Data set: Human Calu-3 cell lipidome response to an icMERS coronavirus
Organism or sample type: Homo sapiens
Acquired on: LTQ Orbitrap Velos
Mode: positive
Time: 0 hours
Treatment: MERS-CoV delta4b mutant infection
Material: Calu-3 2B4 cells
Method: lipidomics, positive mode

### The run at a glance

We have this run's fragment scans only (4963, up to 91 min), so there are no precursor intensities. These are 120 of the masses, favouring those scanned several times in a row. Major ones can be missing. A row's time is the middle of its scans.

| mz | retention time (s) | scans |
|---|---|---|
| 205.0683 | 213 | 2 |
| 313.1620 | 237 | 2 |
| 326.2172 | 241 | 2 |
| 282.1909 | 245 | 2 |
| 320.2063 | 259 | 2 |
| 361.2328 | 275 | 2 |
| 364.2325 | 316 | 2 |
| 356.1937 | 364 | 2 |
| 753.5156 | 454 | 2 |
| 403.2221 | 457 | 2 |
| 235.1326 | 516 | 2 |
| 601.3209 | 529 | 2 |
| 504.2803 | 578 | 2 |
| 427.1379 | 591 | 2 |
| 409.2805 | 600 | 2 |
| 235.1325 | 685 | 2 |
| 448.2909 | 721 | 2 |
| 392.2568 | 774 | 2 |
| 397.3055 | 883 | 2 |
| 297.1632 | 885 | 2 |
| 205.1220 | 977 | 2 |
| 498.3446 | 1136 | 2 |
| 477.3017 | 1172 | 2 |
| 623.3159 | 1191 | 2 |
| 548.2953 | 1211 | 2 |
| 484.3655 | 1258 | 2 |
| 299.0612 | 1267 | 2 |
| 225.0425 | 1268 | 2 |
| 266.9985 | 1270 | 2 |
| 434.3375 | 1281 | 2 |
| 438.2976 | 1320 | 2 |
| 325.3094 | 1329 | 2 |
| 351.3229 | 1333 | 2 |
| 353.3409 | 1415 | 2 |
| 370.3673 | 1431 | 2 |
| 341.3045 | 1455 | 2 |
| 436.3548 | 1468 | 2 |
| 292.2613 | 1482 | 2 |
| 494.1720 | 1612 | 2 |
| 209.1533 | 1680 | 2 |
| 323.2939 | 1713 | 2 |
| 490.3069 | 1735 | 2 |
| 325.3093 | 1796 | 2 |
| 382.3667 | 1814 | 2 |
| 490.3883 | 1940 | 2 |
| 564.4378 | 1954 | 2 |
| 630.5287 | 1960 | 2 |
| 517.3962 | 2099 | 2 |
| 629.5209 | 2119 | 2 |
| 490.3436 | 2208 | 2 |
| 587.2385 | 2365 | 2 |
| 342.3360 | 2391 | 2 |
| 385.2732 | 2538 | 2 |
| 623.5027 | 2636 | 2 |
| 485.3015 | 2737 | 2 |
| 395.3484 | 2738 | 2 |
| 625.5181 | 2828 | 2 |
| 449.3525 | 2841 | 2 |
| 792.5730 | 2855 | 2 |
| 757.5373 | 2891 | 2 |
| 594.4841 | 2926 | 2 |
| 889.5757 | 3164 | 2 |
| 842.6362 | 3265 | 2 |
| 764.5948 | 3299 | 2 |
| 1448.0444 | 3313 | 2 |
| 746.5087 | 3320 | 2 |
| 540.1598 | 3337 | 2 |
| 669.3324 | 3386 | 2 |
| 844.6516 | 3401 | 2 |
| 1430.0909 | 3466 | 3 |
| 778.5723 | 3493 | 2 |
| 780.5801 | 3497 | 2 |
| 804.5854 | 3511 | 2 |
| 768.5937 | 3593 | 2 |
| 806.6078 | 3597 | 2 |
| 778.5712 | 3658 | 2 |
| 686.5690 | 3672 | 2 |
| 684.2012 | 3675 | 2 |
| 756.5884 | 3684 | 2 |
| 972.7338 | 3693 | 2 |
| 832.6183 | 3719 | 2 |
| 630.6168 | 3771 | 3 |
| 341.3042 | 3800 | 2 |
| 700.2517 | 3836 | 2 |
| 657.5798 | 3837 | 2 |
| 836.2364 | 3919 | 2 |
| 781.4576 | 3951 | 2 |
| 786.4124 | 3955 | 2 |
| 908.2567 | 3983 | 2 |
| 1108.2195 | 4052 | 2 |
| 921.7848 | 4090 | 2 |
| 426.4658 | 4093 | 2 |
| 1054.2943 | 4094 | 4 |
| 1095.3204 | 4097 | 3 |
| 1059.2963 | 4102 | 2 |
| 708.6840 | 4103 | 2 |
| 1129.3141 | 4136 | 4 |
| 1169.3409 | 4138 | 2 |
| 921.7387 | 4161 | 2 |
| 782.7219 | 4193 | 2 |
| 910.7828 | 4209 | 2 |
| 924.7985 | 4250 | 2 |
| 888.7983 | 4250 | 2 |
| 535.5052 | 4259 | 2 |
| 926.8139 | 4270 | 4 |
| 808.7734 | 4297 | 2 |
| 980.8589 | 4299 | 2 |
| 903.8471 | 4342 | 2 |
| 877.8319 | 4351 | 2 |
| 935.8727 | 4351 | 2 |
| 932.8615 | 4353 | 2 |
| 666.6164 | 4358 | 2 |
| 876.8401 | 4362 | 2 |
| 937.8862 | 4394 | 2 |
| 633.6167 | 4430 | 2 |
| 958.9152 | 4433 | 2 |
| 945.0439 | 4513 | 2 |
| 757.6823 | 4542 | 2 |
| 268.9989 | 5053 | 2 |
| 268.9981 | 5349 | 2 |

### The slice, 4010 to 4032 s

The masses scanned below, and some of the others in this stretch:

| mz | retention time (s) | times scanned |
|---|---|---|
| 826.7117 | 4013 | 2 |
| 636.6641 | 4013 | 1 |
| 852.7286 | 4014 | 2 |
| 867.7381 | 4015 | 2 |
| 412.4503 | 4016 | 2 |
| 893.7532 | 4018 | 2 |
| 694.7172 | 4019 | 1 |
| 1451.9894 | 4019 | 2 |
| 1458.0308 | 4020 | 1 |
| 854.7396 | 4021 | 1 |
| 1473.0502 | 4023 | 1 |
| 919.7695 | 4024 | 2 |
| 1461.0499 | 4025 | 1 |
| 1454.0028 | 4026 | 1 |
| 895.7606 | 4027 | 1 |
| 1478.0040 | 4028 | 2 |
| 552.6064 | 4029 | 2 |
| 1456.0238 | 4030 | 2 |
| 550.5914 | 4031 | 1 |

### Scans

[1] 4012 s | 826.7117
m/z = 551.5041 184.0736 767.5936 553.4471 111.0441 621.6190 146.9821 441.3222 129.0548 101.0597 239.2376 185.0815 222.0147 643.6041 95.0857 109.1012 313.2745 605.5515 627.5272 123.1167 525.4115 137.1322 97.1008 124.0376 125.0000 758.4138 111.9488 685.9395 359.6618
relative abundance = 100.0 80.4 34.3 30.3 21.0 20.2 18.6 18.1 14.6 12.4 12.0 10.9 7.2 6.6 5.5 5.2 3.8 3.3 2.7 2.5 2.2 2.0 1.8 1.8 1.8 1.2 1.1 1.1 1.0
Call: Fragments with one fitting formula: 129.0548 C6H9O3+, 111.0441 C6H7O2+, 109.1012 C8H13+, 101.0597 C5H9O2+, 95.0857 C7H11+.

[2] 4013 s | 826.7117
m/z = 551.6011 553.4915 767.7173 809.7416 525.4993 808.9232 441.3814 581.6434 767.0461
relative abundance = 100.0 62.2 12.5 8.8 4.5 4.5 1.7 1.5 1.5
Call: Ion formula C49H96NO8+; adduct and structure open. Likely class: Glycerolipids. This scan alone may not settle the call.

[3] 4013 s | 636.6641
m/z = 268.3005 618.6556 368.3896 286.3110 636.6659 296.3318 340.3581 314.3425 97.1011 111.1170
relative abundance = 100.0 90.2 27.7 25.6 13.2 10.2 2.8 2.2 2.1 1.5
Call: [M+H]+ of C42H85NO2; a weak lead is N-[(2S,3R)-3-hydroxyoctadecan-2-yl]tetracosanamide, CCCCCCCCCCCCCCCCCCCCCCCC(=O)NC(C)C(O)CCCCCCCCCCCCCCC or something close to it.
Peak assignments:
- 636.6659: C42H86NO2+ (precursor)
- 618.6556: C42H84NO+ (loss of H2O)
- 368.3896: C24H50NO+
- 296.3318: C20H42N+
- 286.3110: C18H40NO+
- 268.3005: C18H38N+

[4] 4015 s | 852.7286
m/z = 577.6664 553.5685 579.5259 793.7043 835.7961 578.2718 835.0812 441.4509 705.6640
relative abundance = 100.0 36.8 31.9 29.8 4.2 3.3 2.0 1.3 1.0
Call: Ion formula probably C51H98NO8+.
Peak assignments:
- 577.6664: C41H85+

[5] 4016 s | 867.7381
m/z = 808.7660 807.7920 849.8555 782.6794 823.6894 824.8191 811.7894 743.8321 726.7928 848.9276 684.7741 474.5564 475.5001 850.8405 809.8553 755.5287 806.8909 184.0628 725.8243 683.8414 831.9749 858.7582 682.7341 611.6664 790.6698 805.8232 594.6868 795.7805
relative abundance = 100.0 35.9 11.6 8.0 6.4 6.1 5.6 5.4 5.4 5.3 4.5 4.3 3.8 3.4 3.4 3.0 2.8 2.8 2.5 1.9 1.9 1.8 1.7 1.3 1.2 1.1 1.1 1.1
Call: Ion formula C51H99N2O8+; adduct and structure open. Another ion of the same compound would help confirm this. Some main peaks are unassigned, so the spectrum may be mixed.

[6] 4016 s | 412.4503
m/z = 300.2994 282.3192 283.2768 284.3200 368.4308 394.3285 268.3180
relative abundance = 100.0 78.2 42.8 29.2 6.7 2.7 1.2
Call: Ion formula C27H58NO+; adduct and structure open. This scan alone may not settle the call. Some main peaks are unassigned, so the spectrum may be mixed.

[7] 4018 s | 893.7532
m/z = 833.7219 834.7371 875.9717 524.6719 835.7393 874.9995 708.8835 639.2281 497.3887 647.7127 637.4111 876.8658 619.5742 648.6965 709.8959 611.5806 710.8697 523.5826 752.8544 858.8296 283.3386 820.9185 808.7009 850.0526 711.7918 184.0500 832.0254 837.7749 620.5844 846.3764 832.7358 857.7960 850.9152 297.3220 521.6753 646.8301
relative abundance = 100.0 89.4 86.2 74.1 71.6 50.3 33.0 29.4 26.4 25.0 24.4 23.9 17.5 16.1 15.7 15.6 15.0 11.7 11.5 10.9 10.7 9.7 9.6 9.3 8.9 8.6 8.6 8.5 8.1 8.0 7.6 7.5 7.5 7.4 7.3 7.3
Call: Ion formula probably C53H101N2O8+. Another ion of the same compound would help confirm this.

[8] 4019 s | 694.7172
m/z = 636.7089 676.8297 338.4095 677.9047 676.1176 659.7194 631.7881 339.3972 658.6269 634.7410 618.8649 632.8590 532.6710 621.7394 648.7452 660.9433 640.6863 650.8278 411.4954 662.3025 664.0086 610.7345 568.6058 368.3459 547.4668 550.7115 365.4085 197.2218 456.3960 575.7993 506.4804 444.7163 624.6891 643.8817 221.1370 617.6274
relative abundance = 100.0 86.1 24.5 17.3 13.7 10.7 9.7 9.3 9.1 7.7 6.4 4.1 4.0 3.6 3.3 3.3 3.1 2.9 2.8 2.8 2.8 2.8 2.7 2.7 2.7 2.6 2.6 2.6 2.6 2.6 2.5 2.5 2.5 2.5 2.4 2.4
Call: Reads as inorganic or metal-containing ion.

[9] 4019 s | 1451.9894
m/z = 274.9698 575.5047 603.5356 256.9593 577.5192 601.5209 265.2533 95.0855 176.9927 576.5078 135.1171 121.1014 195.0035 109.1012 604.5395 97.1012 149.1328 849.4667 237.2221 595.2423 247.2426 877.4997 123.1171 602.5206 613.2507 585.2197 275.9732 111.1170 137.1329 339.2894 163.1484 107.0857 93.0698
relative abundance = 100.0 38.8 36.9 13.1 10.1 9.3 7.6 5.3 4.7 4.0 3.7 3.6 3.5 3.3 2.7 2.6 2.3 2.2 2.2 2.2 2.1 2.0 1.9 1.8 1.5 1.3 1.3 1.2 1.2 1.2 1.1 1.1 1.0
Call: C79H146NaO17P2+; most likely C79H146O17P2 as [M+Na]+. No structure assigned. Likely class: Glycerophospholipids.
Peak assignments:
- 274.9698: C3H10NaO9P2+
- 265.2533: C18H33O+
- 256.9593: C3H8NaO8P2+
- 176.9927: C3H7NaO5P+
- 95.0855: C7H11+

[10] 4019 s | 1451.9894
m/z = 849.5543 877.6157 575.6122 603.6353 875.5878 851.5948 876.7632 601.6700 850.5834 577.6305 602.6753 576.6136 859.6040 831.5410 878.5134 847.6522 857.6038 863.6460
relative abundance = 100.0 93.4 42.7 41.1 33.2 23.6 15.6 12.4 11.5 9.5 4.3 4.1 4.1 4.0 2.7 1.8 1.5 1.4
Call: Ion formula probably C79H146NaO17P2+. This scan alone may not settle the call. Some main peaks are unassigned, so the spectrum may be mixed.

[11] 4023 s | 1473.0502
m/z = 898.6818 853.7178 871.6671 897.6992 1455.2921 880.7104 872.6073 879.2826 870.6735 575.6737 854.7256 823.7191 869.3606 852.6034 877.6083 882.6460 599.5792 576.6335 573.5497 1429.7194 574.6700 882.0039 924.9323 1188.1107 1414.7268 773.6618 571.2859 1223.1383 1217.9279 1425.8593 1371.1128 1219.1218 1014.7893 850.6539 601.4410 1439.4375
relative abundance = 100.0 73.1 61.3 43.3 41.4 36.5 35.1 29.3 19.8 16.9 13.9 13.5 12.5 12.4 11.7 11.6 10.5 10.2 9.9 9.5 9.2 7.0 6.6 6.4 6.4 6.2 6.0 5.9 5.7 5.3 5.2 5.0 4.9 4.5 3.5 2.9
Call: Ion formula probably C81H152NO17P2+. This scan alone may not settle the call. Some main peaks are unassigned, so the spectrum may be mixed.

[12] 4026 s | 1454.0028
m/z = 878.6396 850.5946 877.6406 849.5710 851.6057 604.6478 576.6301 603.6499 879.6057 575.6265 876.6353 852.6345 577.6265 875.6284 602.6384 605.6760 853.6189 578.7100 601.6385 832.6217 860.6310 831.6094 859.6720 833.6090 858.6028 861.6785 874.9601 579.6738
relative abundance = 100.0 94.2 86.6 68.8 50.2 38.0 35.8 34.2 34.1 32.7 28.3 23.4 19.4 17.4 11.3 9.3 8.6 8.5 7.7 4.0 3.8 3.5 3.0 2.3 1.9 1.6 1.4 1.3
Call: Ion formula probably C79H146NaO17P2+. The selected precursor is its M+2 isotope peak.

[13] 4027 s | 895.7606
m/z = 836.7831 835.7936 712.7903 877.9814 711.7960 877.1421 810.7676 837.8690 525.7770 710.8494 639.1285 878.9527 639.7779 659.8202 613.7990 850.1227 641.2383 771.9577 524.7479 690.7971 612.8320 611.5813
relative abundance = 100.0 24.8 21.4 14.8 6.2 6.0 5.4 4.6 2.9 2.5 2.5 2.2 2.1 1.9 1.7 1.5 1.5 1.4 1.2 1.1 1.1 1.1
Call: Ion formula C53H104N2O6P+; adduct and structure open. This scan alone may not settle the call.

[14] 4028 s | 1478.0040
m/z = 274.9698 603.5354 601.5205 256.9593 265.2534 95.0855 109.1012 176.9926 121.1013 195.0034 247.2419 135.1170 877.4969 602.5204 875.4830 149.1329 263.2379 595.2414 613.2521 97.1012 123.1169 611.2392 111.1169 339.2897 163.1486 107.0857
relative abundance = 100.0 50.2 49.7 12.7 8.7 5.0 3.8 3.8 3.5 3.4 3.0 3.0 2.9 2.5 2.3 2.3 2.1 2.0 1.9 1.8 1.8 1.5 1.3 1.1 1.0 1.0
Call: Tentatively the lipid CL 72:5 (C81H148O17P2, [M+Na]+).
Peak assignments:
- 274.9698: C3H10NaO9P2+
- 265.2534: C18H33O+
- 256.9593: C3H8NaO8P2+
- 95.0855: C7H11+

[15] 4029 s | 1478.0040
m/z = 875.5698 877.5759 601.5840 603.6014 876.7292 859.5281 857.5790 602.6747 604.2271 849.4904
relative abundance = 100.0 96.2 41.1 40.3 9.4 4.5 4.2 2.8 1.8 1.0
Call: Ion formula probably C81H148NaO17P2+. This scan alone may not settle the call. Some main peaks are unassigned, so the spectrum may be mixed.

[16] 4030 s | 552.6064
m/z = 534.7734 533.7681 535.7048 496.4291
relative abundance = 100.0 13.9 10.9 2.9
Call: Ion formula probably C37H78NO+.

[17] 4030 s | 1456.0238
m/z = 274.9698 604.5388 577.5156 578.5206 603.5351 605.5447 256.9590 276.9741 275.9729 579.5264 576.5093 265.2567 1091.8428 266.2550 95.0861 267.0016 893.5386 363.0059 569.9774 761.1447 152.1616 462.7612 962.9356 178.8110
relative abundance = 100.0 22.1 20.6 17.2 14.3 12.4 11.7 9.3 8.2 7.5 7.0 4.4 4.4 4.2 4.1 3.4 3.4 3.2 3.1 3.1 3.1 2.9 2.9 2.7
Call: Comes out with scan 14, and the two masses fit one molecule, C81H148O17P2, as [M+Na]+ there and [M+H]+ here. That would make the ion C81H149O17P2+.

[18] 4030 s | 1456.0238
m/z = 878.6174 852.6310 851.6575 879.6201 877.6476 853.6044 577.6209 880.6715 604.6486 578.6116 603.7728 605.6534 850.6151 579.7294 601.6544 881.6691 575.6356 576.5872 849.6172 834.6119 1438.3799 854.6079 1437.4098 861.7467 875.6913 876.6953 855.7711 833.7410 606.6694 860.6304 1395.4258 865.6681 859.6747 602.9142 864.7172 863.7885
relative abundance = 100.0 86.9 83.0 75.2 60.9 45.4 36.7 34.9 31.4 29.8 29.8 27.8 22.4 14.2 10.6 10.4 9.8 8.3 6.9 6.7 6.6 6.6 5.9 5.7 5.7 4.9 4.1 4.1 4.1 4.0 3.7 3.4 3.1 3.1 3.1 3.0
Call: Appears at about the same time as scan 14, and the two masses fit one molecule, C81H148O17P2, as [M+Na]+ there and [M+H]+ here. So this ion is probably C81H149O17P2+.

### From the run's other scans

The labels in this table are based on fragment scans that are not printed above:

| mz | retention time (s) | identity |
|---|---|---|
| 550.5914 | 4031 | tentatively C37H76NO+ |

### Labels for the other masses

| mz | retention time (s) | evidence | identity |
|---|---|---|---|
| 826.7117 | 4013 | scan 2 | probably C49H96NO8+ |
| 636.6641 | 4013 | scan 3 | tentatively N-[(2S,3R)-3-hydroxyoctadecan-2-yl]tetracosanamide or an isomer, C42H85NO2 [M+H]+ |
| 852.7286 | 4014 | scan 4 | tentatively C51H98NO8+ |
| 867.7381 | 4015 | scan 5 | probably C51H99N2O8+ (the spectrum may be mixed) |
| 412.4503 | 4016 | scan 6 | probably C27H58NO+ (the spectrum may be mixed) |
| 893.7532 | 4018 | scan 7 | tentatively C53H101N2O8+ |
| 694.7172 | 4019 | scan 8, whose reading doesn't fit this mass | unassigned |
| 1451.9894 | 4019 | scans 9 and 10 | probably C79H146O17P2 [M+Na]+ |
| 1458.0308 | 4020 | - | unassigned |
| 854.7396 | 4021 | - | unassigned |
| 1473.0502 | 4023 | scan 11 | tentatively C81H152NO17P2+ (the spectrum may be mixed) |
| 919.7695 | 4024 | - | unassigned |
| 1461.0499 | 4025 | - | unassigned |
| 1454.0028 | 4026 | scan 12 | perhaps an isotope peak of C79H146NaO17P2+ |
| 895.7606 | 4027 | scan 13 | probably C53H104N2O6P+ |
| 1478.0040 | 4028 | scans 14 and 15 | tentatively CL 72:5, C81H148O17P2 [M+Na]+ |
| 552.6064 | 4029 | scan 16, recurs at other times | tentatively C37H78NO+ (perhaps background, or a peak's tail) |
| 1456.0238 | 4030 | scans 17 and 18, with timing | probably [M+H]+ of the molecule that gives 1478.0040 (tentatively CL 72:5) |

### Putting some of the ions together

- At 4028 s, 2 masses probably come from one molecule, tentatively CL 72:5 (C81H148O17P2): 1478.0040 [M+Na]+ and 1456.0238 [M+H]+.